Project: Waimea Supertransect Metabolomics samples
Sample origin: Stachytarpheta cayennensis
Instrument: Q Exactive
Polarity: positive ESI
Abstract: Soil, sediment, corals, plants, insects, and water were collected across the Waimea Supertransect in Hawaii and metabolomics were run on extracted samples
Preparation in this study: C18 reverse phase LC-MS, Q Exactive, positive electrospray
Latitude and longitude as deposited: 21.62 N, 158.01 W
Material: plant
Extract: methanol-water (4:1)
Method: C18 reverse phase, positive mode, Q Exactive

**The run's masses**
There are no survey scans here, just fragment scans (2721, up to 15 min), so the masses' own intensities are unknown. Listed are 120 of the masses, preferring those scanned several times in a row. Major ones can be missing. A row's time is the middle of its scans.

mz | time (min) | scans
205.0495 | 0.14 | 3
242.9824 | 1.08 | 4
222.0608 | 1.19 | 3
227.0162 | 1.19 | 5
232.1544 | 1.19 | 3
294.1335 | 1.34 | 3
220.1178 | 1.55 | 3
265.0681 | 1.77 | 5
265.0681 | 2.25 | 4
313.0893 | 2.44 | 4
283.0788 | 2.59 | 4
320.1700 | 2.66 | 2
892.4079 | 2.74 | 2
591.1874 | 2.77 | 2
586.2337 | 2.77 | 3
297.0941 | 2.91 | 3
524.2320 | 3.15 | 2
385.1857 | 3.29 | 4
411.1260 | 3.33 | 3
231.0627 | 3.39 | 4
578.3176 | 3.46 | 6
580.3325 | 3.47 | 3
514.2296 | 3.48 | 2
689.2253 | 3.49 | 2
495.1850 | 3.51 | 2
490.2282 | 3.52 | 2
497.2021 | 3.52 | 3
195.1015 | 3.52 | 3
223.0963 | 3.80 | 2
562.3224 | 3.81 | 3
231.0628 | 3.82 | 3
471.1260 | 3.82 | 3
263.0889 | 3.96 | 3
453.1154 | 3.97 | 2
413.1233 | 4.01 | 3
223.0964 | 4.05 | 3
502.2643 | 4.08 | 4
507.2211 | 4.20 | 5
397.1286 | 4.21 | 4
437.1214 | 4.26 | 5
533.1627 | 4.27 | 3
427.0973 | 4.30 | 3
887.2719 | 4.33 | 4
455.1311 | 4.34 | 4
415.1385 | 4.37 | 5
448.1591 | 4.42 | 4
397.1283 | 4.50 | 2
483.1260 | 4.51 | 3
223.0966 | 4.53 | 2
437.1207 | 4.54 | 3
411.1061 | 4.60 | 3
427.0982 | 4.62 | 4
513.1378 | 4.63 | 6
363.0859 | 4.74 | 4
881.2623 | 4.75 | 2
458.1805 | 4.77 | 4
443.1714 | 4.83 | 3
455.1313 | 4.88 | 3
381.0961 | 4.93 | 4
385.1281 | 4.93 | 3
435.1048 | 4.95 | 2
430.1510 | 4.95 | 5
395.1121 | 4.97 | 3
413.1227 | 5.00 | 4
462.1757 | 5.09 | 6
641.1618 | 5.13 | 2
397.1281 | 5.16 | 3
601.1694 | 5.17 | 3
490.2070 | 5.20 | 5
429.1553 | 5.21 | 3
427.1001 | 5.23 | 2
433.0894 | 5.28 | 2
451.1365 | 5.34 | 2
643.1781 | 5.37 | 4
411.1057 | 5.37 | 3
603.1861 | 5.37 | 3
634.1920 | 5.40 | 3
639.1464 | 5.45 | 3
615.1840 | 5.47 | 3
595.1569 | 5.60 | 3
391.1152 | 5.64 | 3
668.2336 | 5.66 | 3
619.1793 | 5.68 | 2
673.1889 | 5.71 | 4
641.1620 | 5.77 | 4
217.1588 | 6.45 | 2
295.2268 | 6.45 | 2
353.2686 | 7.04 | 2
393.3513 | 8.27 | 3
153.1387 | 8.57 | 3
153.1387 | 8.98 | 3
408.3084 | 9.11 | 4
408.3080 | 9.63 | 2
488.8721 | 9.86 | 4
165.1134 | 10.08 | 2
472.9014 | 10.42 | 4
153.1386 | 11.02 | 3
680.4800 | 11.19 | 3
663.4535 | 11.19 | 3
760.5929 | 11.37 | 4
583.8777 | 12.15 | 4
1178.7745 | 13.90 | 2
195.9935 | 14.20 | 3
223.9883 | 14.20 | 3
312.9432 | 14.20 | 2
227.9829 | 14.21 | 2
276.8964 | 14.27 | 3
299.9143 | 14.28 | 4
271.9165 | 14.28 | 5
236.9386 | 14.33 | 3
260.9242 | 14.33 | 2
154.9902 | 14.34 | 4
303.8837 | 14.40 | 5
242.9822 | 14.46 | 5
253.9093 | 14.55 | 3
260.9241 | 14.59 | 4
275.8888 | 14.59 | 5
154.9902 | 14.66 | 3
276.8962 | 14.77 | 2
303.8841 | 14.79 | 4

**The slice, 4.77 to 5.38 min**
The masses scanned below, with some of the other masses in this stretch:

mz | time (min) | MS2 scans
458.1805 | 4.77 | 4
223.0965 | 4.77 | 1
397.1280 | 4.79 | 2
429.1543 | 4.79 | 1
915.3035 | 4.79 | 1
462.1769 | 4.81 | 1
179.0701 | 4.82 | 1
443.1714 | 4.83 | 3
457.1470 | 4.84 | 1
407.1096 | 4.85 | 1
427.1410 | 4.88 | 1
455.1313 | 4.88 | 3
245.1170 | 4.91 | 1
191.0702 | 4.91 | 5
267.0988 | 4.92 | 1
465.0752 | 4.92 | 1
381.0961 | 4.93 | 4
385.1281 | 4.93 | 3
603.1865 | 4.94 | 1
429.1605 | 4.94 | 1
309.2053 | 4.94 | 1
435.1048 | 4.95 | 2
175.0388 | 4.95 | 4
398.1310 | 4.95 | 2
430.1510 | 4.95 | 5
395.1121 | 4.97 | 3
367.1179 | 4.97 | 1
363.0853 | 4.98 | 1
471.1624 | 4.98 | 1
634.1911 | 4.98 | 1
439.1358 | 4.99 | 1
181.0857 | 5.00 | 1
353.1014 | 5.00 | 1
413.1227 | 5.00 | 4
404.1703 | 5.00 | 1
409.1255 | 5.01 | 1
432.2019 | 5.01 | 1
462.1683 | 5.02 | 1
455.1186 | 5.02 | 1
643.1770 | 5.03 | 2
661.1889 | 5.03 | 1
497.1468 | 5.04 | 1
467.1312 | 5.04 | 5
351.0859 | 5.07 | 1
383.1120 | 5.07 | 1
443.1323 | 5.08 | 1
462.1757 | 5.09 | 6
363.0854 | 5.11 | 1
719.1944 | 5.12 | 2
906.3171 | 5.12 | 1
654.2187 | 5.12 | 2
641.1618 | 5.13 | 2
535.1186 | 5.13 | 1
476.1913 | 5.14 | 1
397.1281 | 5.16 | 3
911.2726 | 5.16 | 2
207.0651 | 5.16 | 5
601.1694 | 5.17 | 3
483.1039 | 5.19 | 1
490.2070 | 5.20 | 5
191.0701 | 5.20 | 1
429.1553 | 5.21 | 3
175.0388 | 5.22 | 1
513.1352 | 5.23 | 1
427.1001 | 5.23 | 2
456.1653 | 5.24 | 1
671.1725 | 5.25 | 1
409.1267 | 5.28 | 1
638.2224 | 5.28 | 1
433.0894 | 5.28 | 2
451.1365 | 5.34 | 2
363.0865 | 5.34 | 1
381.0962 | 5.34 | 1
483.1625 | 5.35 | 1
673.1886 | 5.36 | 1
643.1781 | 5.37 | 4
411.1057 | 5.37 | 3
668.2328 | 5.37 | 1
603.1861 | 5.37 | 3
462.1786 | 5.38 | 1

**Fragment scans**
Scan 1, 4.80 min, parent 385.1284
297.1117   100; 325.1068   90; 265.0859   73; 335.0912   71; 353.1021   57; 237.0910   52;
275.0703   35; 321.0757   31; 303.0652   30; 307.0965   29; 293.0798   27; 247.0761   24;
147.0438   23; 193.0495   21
Composition C21H21O7+; not identified further. (p = 0.99).
Peak assignments:
- 147.0438 = C9H7O2+
- 193.0495 = C10H9O4+
- 237.0910 = C16H13O2+
- 247.0761 = C17H11O2+
- 265.0859 = C17H13O3+
- 275.0703 = C18H11O3+
- 303.0652 = C19H11O4+
- 307.0965 = C19H15O4+ (C2H6O3 lost)
- 321.0757 = C19H13O5+
- 325.1068 = C19H17O5+ (C2H4O2 lost)
- 335.0912 = C20H15O5+
- 353.1021 = C20H17O6+ (CH4O lost)

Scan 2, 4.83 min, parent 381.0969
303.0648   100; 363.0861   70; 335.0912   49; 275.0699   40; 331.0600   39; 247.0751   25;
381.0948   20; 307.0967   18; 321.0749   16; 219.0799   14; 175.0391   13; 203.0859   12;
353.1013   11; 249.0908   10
Best ion formula, uncertain: C21H17O7+. (p = 0.66).
Peak assignments:
- 175.0391 = C10H7O3+
- 203.0859 = C16H11+
- 219.0799 = C16H11O+
- 247.0751 = C17H11O2+
- 249.0908 = C17H13O2+
- 275.0699 = C18H11O3+
- 303.0648 = C19H11O4+ (C2H6O3 lost)
- 307.0967 = C19H15O4+ (C2H2O3 lost)
- 331.0600 = C20H11O5+
- 335.0912 = C20H15O5+ (CH2O2 lost)
- 363.0861 = C21H15O6+ (H2O lost)
- 381.0948 = precursor

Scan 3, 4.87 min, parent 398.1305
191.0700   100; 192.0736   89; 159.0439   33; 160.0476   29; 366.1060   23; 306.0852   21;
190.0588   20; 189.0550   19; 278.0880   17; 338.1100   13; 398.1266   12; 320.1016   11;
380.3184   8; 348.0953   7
Best ion formula, uncertain: C22H21O7+. The selected precursor is its M+1 isotope peak.

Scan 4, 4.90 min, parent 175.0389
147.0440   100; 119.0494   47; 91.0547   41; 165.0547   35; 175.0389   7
Composition C10H7O3+; not identified further. (p = 1.00).
Peak assignments:
- 91.0547 = C7H7+ (C3O3 lost)
- 119.0494 = C8H7O+ (C2O2 lost)
- 147.0440 = C9H7O2+ (CO lost)
- 175.0389 = precursor

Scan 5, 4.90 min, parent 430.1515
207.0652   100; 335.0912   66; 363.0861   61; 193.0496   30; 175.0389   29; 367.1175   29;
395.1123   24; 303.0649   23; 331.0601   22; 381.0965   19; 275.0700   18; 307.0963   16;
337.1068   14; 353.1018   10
Composition C22H24NO8+; not identified further. (p = 0.95).
Peak assignments:
- 175.0389 = C10H7O3+
- 193.0496 = C10H9O4+
- 207.0652 = C11H11O4+
- 303.0649 = C19H11O4+
- 307.0963 = C19H15O4+
- 331.0601 = C20H11O5+
- 335.0912 = C20H15O5+
- 337.1068 = C20H17O5+ (C2H7NO3 lost)
- 353.1018 = C20H17O6+ (C2H7NO2 lost)
- 363.0861 = C21H15O6+
- 367.1175 = C21H19O6+ (CH5NO2 lost)
- 381.0965 = C21H17O7+
- 395.1123 = C22H19O7+ (H2O + NH3 lost)

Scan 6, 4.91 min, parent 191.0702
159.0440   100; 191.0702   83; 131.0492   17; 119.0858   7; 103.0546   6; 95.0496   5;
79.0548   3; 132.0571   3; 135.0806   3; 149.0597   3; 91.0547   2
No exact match. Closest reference: Sinapyl alcohol, COc1cc(C=CCO)cc(OC)c1O ([M+H-H2O]+ 193.0859), shifted by -2.0157 (-H2). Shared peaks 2, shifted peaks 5. Ion formula C11H11O3+. Treat the relationship as a lead only.
Peak assignments:
- 79.0548 = C6H7+
- 91.0547 = C7H7+
- 95.0496 = C6H7O+ (C5H4O2 lost)
- 103.0546 = C8H7+ (C3H4O3 lost)
- 119.0858 = C9H11+ (C2O3 lost)
- 131.0492 = C9H7O+ (C2H4O2 lost)
- 135.0806 = C9H11O+ (C2O2 lost)
- 149.0597 = C9H9O2+ (C2H2O lost)
- 159.0440 = C10H7O2+ (CH4O lost)
- 191.0702 = precursor

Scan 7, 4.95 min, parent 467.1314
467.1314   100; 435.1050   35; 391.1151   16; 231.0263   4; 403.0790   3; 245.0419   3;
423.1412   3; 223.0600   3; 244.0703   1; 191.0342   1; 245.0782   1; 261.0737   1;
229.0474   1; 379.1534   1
Ion C23H24NaO9+, likely [M+Na]+ of C23H24O9; structure open. (p = 0.98).
Peak assignments:
- 223.0600 = C11H11O5+
- 231.0263 = C10H8NaO5+
- 245.0419 = C11H10NaO5+
- 391.1151 = C21H20NaO6+ (C2H4O3 lost)
- 423.1412 = C22H24NaO7+ (CO2 lost)
- 435.1050 = C22H20NaO8+ (CH4O lost)
- 467.1314 = precursor

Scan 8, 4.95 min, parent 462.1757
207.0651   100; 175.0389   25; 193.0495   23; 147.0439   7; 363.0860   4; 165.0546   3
Best ion formula, uncertain: C23H28NO9+. (p = 0.80).
Peak assignments:
- 147.0439 = C9H7O2+
- 175.0389 = C10H7O3+
- 193.0495 = C10H9O4+
- 207.0651 = C11H11O4+

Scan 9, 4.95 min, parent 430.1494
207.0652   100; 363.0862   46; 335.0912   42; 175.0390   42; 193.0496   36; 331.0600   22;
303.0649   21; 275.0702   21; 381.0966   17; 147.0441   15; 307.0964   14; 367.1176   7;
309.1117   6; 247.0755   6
Composition C22H24NO8+; not identified further. (p = 0.95).
Peak assignments:
- 147.0441 = C9H7O2+
- 175.0390 = C10H7O3+
- 193.0496 = C10H9O4+
- 207.0652 = C11H11O4+
- 247.0755 = C17H11O2+
- 303.0649 = C19H11O4+
- 307.0964 = C19H15O4+
- 331.0600 = C20H11O5+
- 335.0912 = C20H15O5+
- 363.0862 = C21H15O6+
- 367.1176 = C21H19O6+ (CH5NO2 lost)
- 381.0966 = C21H17O7+

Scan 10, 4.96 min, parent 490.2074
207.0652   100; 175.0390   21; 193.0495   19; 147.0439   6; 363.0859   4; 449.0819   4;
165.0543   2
Best ion formula, uncertain: C25H32NO9+. (p = 0.51).
Peak assignments:
- 147.0439 = C9H7O2+
- 175.0390 = C10H7O3+
- 193.0495 = C10H9O4+
- 207.0652 = C11H11O4+

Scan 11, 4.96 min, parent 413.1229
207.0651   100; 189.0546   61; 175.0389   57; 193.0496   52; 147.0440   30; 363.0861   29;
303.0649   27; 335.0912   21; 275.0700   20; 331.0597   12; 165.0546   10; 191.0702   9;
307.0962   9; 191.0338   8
Best ion formula, uncertain: C22H21O8+. (p = 0.59).
Peak assignments:
- 147.0440 = C9H7O2+
- 165.0546 = C9H9O3+
- 175.0389 = C10H7O3+
- 189.0546 = C11H9O3+
- 191.0338 = C10H7O4+
- 191.0702 = C11H11O3+
- 193.0496 = C10H9O4+
- 207.0651 = C11H11O4+
- 275.0700 = C18H11O3+
- 303.0649 = C19H11O4+
- 307.0962 = C19H15O4+
- 335.0912 = C20H15O5+ (C2H6O3 lost)
- 363.0861 = C21H15O6+

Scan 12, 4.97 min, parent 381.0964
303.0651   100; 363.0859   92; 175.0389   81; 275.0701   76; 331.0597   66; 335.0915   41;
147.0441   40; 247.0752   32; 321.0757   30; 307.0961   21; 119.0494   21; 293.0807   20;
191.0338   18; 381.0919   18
Composition C21H17O7+; not identified further. (p = 0.99).
Peak assignments:
- 119.0494 = C8H7O+
- 147.0441 = C9H7O2+
- 175.0389 = C10H7O3+
- 191.0338 = C10H7O4+
- 247.0752 = C17H11O2+
- 275.0701 = C18H11O3+
- 293.0807 = C18H13O4+ (C3H4O3 lost)
- 303.0651 = C19H11O4+ (C2H6O3 lost)
- 307.0961 = C19H15O4+ (C2H2O3 lost)
- 321.0757 = C19H13O5+ (C2H4O2 lost)
- 331.0597 = C20H11O5+
- 335.0915 = C20H15O5+ (CH2O2 lost)
- 363.0859 = C21H15O6+ (H2O lost)

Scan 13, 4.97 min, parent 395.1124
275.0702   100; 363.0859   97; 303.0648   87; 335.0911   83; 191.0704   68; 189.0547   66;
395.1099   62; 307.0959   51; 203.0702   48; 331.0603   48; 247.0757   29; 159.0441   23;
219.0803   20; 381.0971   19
Mass differences fit CH4O to 363.0859, C2H4O2 to 335.0911, C6H8O6 to 219.0803. Tentative formulas, best first: C22H19O7+, score 0.87; C20H21F2O4S+, score 0.10. If C22H19O7+: fragments: 381.0971 C21H17O7+, 363.0859 C21H15O6+, 335.0911 C20H15O5+, 331.0603 C20H11O5+, 303.0648 C19H11O4+, 275.0702 C18H11O3+, 247.0757 C17H11O2+, 219.0803 C16H11O+, 203.0702 C12H11O3+, 191.0704 C11H11O3+, 189.0547 C11H9O3+, 159.0441 C10H7O2+. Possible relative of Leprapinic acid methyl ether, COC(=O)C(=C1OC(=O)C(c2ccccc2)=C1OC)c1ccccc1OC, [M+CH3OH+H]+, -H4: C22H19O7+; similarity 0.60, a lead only.

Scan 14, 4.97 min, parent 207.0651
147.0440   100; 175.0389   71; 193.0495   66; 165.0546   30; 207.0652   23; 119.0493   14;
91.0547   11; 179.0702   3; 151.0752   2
Composition C11H11O4+; not identified further. (p = 1.00).
Peak assignments:
- 91.0547 = C7H7+
- 119.0493 = C8H7O+ (C3H4O3 lost)
- 147.0440 = C9H7O2+ (C2H4O2 lost)
- 165.0546 = C9H9O3+ (C2H2O lost)
- 175.0389 = C10H7O3+ (CH4O lost)
- 193.0495 = C10H9O4+ (CH2 lost)
- 207.0652 = precursor

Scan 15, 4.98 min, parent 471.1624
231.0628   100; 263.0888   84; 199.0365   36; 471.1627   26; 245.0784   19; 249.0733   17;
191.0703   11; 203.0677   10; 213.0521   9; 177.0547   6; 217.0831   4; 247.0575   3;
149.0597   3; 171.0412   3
Ion C23H28NaO9+, likely [M+Na]+ of C23H28O9; structure open. (p = 0.93).
Peak assignments:
- 177.0547 = C10H9O3+
- 191.0703 = C11H11O3+
- 199.0365 = C10H8NaO3+
- 203.0677 = C10H12NaO3+
- 213.0521 = C11H10NaO3+
- 231.0628 = C11H12NaO4+
- 245.0784 = C12H14NaO4+
- 249.0733 = C11H14NaO5+
- 263.0888 = C12H16NaO5+
- 471.1627 = precursor

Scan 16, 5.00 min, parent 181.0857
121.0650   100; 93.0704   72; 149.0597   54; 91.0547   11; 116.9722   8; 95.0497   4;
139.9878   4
Composition C10H13O3+; not identified further. (p = 1.00).
Peak assignments:
- 91.0547 = C7H7+ (C3H6O3 lost)
- 93.0704 = C7H9+ (C3H4O3 lost)
- 95.0497 = C6H7O+ (C4H6O2 lost)
- 121.0650 = C8H9O+ (C2H4O2 lost)
- 149.0597 = C9H9O2+ (CH4O lost)
Chance of each structure for C10H14O4 [M+H-H2O]+:
- 1-(4-hydroxy-3,5-dimethoxyphenyl)ethanol, COc1cc(C(C)O)cc(OC)c1O: 0.18
- 4-(2-hydroxyethyl)-2,6-dimethoxyphenol, COc1cc(CCO)cc(OC)c1O: 0.04
- not listed: 0.78

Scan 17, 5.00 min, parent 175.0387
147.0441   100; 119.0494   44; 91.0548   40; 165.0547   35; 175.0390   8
Composition C10H7O3+; not identified further. (p = 1.00).
Peak assignments:
- 91.0548 = C7H7+ (C3O3 lost)
- 119.0494 = C8H7O+ (C2O2 lost)
- 147.0441 = C9H7O2+ (CO lost)
- 175.0390 = precursor

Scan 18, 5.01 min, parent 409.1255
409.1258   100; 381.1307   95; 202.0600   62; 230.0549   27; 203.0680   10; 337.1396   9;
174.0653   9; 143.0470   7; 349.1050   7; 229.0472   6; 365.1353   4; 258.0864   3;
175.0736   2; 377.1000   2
Ion C21H22NaO7+, likely [M+Na]+ of C21H22O7; structure open. (p = 0.86).
Peak assignments:
- 143.0470 = C8H8NaO+
- 202.0600 = C10H11NaO3+•
- 203.0680 = C10H12NaO3+
- 229.0472 = C11H10NaO4+
- 230.0549 = C11H11NaO4+•
- 349.1050 = C19H18NaO5+ (C2H4O2 lost)
- 381.1307 = C20H22NaO6+ (CO lost)
- 409.1258 = precursor

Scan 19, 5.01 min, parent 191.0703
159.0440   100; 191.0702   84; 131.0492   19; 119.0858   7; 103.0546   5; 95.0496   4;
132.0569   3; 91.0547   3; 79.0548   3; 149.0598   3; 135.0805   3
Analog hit: Sinapyl alcohol | COc1cc(C=CCO)cc(OC)c1O | [M+H-H2O]+ | delta -2.0157 | -H2. 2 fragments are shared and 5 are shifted. Ion formula C11H11O3+. The scaffold is a hypothesis.
Peak assignments:
- 79.0548 = C6H7+
- 91.0547 = C7H7+
- 95.0496 = C6H7O+ (C5H4O2 lost)
- 103.0546 = C8H7+ (C3H4O3 lost)
- 119.0858 = C9H11+ (C2O3 lost)
- 131.0492 = C9H7O+ (C2H4O2 lost)
- 135.0805 = C9H11O+ (C2O2 lost)
- 149.0598 = C9H9O2+ (C2H2O lost)
- 159.0440 = C10H7O2+ (CH4O lost)
- 191.0702 = precursor

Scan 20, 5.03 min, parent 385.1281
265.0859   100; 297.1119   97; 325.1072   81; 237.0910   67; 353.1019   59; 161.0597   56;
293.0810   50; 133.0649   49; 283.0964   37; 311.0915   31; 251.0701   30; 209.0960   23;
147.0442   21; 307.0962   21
Composition C21H21O7+; not identified further. (p = 0.99).
Peak assignments:
- 133.0649 = C9H9O+
- 147.0442 = C9H7O2+
- 161.0597 = C10H9O2+
- 209.0960 = C15H13O+
- 237.0910 = C16H13O2+
- 251.0701 = C16H11O3+
- 265.0859 = C17H13O3+
- 283.0964 = C17H15O4+
- 293.0810 = C18H13O4+ (C3H8O3 lost)
- 297.1119 = C18H17O4+ (C3H4O3 lost)
- 307.0962 = C19H15O4+ (C2H6O3 lost)
- 311.0915 = C18H15O5+ (C3H6O2 lost)
- 325.1072 = C19H17O5+ (C2H4O2 lost)
- 353.1019 = C20H17O6+ (CH4O lost)

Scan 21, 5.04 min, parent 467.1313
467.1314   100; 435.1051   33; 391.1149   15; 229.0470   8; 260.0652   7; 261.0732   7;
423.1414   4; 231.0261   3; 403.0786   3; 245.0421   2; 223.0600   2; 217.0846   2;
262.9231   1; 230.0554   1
Ion C23H24NaO9+, likely [M+Na]+ of C23H24O9; structure open. (p = 0.95).
Peak assignments:
- 217.0846 = C11H14NaO3+
- 223.0600 = C11H11O5+
- 229.0470 = C11H10NaO4+
- 231.0261 = C10H8NaO5+
- 245.0421 = C11H10NaO5+
- 260.0652 = C12H13NaO5+•
- 261.0732 = C12H14NaO5+
- 391.1149 = C21H20NaO6+ (C2H4O3 lost)
- 423.1414 = C22H24NaO7+ (CO2 lost)
- 435.1051 = C22H20NaO8+ (CH4O lost)
- 467.1314 = precursor

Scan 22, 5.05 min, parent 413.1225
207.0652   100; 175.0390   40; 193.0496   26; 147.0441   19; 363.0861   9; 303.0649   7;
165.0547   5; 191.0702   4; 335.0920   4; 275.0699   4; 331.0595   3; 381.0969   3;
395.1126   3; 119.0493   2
Best ion formula, uncertain: C22H21O8+. (p = 0.59).
Peak assignments:
- 147.0441 = C9H7O2+
- 165.0547 = C9H9O3+
- 175.0390 = C10H7O3+
- 191.0702 = C11H11O3+
- 193.0496 = C10H9O4+
- 207.0652 = C11H11O4+
- 303.0649 = C19H11O4+
- 363.0861 = C21H15O6+

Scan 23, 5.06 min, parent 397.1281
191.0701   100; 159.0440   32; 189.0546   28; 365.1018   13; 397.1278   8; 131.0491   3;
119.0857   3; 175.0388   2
Composition C22H21O7+; not identified further. (p = 0.99).
Peak assignments:
- 159.0440 = C10H7O2+
- 189.0546 = C11H9O3+
- 191.0701 = C11H11O3+
- 365.1018 = C21H17O6+ (CH4O lost)
- 397.1278 = precursor

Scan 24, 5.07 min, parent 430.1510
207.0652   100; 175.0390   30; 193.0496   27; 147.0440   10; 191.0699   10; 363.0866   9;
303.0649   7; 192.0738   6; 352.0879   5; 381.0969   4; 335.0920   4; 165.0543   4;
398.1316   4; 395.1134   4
Composition C22H24NO8+; not identified further. (p = 0.98).
Peak assignments:
- 147.0440 = C9H7O2+
- 165.0543 = C9H9O3+
- 175.0390 = C10H7O3+
- 191.0699 = C11H11O3+
- 193.0496 = C10H9O4+
- 207.0652 = C11H11O4+
- 303.0649 = C19H11O4+
- 335.0920 = C20H15O5+
- 363.0866 = C21H15O6+
- 381.0969 = C21H17O7+

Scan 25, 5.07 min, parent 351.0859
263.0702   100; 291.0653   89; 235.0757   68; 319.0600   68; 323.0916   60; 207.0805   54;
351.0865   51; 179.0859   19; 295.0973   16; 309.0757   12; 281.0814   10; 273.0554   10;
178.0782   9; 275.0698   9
Composition C20H15O6+; not identified further. (p = 0.99).
Peak assignments:
- 179.0859 = C14H11+
- 207.0805 = C15H11O+
- 235.0757 = C16H11O2+
- 263.0702 = C17H11O3+ (C3H4O3 lost)
- 275.0698 = C18H11O3+ (C2H4O3 lost)
- 281.0814 = C17H13O4+ (C3H2O2 lost)
- 291.0653 = C18H11O4+ (C2H4O2 lost)
- 295.0973 = C18H15O4+ (C2O2 lost)
- 309.0757 = C18H13O5+ (C2H2O lost)
- 319.0600 = C19H11O5+ (CH4O lost)
- 323.0916 = C19H15O5+ (CO lost)
- 351.0865 = precursor
Chance of each structure:
- prismatomerin, COC(=O)C1=COC2OC3C(=Cc4ccc(O)cc4)C(=O)OC34C=CC1C24 as [M+H-H2O]+: 0.07
- COC(=O)c1coc2c1C(=O)C(=O)c1c-2ccc2c1C=CC(=O)C2(C)C as [M+H]+: 0.04
- not listed: 0.89

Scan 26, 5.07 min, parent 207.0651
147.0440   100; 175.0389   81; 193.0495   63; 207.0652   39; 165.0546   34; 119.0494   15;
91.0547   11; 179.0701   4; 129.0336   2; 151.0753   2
Composition C11H11O4+; not identified further. (p = 1.00).
Peak assignments:
- 91.0547 = C7H7+
- 119.0494 = C8H7O+ (C3H4O3 lost)
- 147.0440 = C9H7O2+ (C2H4O2 lost)
- 165.0546 = C9H9O3+ (C2H2O lost)
- 175.0389 = C10H7O3+ (CH4O lost)
- 193.0495 = C10H9O4+ (CH2 lost)
- 207.0652 = precursor

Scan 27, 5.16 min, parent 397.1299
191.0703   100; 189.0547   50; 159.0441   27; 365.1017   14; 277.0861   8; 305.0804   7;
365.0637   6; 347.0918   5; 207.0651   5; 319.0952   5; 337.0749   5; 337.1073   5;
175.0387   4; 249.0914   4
Composition C22H21O7+; not identified further. (p = 0.97).
Peak assignments:
- 159.0441 = C10H7O2+
- 175.0387 = C10H7O3+
- 189.0547 = C11H9O3+
- 191.0703 = C11H11O3+
- 207.0651 = C11H11O4+
- 277.0861 = C18H13O3+
- 337.1073 = C20H17O5+ (C2H4O2 lost)
- 347.0918 = C21H15O5+
- 365.1017 = C21H17O6+ (CH4O lost)
Chance of each structure for C22H20O7 [M+H]+:
- Preussomerin YT2, COC1CCC23Oc4cccc5c4C(Oc4ccc(O)c1c42)(O3)C(OC)CC5=O: 0.13
- COC(=O)C1=COC2OC3C(=Cc4ccc(C)c(OC)c4)C(=O)OC34C=CC1C24: 0.03
- not listed: 0.84

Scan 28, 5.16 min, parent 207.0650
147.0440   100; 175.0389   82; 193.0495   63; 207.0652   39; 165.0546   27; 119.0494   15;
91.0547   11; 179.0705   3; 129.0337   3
Composition C11H11O4+; not identified further. (p = 1.00).
Peak assignments:
- 91.0547 = C7H7+
- 119.0494 = C8H7O+ (C3H4O3 lost)
- 147.0440 = C9H7O2+ (C2H4O2 lost)
- 165.0546 = C9H9O3+ (C2H2O lost)
- 175.0389 = C10H7O3+ (CH4O lost)
- 193.0495 = C10H9O4+ (CH2 lost)
- 207.0652 = precursor

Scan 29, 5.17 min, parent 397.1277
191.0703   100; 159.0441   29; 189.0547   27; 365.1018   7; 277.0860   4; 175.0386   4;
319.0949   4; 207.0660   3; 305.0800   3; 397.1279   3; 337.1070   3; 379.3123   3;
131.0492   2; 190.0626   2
Composition C22H21O7+; not identified further. (p = 0.99).
Peak assignments:
- 159.0441 = C10H7O2+
- 189.0547 = C11H9O3+
- 191.0703 = C11H11O3+
- 277.0860 = C18H13O3+
- 365.1018 = C21H17O6+ (CH4O lost)
- 397.1279 = precursor

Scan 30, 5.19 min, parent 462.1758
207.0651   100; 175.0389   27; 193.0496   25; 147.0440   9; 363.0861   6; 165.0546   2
Best ion formula, uncertain: C23H28NO9+. (p = 0.80).
Peak assignments:
- 147.0440 = C9H7O2+
- 175.0389 = C10H7O3+
- 193.0496 = C10H9O4+
- 207.0651 = C11H11O4+
- 363.0861 = C21H15O6+

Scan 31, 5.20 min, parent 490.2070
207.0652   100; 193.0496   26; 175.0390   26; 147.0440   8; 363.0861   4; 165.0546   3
Best ion formula, uncertain: C25H32NO9+. (p = 0.51).
Peak assignments:
- 147.0440 = C9H7O2+
- 175.0390 = C10H7O3+
- 193.0496 = C10H9O4+
- 207.0652 = C11H11O4+

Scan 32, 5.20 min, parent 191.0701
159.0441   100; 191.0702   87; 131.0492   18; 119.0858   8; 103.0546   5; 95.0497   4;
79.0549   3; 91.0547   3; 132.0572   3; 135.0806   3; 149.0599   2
Level 3: related to the [M+H-H2O]+ ion of Sinapyl alcohol, COc1cc(C=CCO)cc(OC)c1O, with -H2 (-2.0157 Da). (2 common, 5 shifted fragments) Ion formula C11H11O3+. The formula is firmer than the structure.
Peak assignments:
- 79.0549 = C6H7+
- 91.0547 = C7H7+
- 95.0497 = C6H7O+ (C5H4O2 lost)
- 103.0546 = C8H7+ (C3H4O3 lost)
- 119.0858 = C9H11+ (C2O3 lost)
- 131.0492 = C9H7O+ (C2H4O2 lost)
- 135.0806 = C9H11O+ (C2O2 lost)
- 149.0599 = C9H9O2+ (C2H2O lost)
- 159.0441 = C10H7O2+ (CH4O lost)
- 191.0702 = precursor

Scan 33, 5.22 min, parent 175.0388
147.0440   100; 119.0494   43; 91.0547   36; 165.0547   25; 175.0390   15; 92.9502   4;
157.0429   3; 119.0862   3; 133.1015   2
Composition C10H7O3+; not identified further. (p = 1.00).
Peak assignments:
- 91.0547 = C7H7+ (C3O3 lost)
- 119.0494 = C8H7O+ (C2O2 lost)
- 147.0440 = C9H7O2+ (CO lost)
- 175.0390 = precursor

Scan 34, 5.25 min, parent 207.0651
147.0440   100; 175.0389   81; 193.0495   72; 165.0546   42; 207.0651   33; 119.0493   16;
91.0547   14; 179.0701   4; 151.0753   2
Composition C11H11O4+; not identified further. (p = 1.00).
Peak assignments:
- 91.0547 = C7H7+
- 119.0493 = C8H7O+ (C3H4O3 lost)
- 147.0440 = C9H7O2+ (C2H4O2 lost)
- 165.0546 = C9H9O3+ (C2H2O lost)
- 175.0389 = C10H7O3+ (CH4O lost)
- 193.0495 = C10H9O4+ (CH2 lost)
- 207.0651 = precursor

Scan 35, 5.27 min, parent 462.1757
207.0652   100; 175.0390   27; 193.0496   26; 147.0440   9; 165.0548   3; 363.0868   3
Best ion formula, uncertain: C23H28NO9+. (p = 0.80).
Peak assignments:
- 147.0440 = C9H7O2+
- 175.0390 = C10H7O3+
- 193.0496 = C10H9O4+
- 207.0652 = C11H11O4+

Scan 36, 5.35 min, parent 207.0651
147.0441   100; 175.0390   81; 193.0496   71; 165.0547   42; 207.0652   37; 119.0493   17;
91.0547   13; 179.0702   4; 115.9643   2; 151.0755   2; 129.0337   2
Composition C11H11O4+; not identified further. (p = 1.00).
Peak assignments:
- 91.0547 = C7H7+
- 119.0493 = C8H7O+ (C3H4O3 lost)
- 147.0441 = C9H7O2+ (C2H4O2 lost)
- 165.0547 = C9H9O3+ (C2H2O lost)
- 175.0390 = C10H7O3+ (CH4O lost)
- 193.0496 = C10H9O4+ (CH2 lost)
- 207.0652 = precursor

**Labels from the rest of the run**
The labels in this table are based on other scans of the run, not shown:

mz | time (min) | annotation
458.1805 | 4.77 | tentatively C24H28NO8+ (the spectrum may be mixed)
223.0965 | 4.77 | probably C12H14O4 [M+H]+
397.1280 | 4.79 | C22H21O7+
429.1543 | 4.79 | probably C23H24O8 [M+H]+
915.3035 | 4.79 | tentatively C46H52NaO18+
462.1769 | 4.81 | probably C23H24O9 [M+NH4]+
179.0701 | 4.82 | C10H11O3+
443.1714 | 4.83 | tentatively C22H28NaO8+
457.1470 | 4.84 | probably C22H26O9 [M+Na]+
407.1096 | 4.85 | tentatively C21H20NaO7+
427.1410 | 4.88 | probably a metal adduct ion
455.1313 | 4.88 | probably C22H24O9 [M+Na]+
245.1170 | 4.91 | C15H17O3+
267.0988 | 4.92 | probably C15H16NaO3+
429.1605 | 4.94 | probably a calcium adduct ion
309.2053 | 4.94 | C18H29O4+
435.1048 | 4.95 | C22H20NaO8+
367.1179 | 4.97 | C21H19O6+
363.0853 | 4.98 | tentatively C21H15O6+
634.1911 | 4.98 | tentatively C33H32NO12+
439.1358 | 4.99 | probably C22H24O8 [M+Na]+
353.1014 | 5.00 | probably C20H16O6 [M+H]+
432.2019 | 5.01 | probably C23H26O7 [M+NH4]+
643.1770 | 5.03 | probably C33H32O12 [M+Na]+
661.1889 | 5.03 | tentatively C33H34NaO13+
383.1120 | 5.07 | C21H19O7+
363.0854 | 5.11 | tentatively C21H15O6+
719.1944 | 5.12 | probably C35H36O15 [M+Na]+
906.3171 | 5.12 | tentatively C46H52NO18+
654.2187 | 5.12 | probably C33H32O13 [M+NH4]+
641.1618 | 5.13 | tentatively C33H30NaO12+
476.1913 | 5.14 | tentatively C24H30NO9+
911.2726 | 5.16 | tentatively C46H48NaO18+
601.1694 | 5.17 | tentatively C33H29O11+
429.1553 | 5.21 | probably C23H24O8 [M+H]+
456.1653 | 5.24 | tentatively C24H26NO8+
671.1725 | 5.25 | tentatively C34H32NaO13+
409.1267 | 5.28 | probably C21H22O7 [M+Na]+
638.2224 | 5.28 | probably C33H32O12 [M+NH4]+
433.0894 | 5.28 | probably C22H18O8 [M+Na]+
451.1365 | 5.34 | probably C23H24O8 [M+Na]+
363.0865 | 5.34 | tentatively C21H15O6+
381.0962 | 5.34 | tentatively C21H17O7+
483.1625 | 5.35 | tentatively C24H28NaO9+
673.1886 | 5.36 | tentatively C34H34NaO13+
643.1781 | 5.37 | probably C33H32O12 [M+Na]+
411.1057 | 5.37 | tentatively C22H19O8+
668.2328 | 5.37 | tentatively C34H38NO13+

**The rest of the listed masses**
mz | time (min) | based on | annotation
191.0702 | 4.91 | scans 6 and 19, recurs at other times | C11H11O3+ (perhaps background, or a peak's tail)
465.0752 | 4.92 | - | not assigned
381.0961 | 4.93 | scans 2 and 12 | tentatively C21H17O7+
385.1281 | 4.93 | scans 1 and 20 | C21H21O7+
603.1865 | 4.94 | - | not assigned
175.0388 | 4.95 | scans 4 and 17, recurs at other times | C10H7O3+ (perhaps background, or a peak's tail)
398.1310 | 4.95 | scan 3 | perhaps an isotope peak of C22H21O7+
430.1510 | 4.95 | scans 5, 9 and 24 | C22H24NO8+
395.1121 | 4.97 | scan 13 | not assigned
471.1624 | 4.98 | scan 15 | probably C23H28O9 [M+Na]+
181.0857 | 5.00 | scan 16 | C10H13O3+
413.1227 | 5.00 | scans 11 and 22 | tentatively C22H21O8+
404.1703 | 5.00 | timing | probably [M+NH4]+ of the molecule that gives 409.1255 (C21H22O7)
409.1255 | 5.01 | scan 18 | probably C21H22O7 [M+Na]+
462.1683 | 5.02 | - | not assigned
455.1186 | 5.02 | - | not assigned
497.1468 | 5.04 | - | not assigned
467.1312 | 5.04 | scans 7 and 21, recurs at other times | probably C23H24O9 [M+Na]+ (perhaps background, or a peak's tail)
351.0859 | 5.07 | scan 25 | C20H15O6+
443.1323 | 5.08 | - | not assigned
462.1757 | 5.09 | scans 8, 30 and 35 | tentatively C23H28NO9+
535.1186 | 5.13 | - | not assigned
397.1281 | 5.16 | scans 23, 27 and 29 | C22H21O7+
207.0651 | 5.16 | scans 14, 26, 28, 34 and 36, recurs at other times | C11H11O4+ (perhaps background, or a peak's tail)
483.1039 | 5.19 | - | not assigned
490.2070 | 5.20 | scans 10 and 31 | tentatively C25H32NO9+
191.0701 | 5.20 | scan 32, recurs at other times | C11H11O3+ (perhaps background, or a peak's tail)
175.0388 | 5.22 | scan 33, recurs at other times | C10H7O3+ (perhaps background, or a peak's tail)
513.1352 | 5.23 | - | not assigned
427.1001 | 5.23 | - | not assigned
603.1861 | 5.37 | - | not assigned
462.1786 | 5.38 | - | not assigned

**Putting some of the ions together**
- At 5.01 min, 2 masses probably come from one molecule, C21H22O7: 409.1255 [M+Na]+ and 404.1703 [M+NH4]+.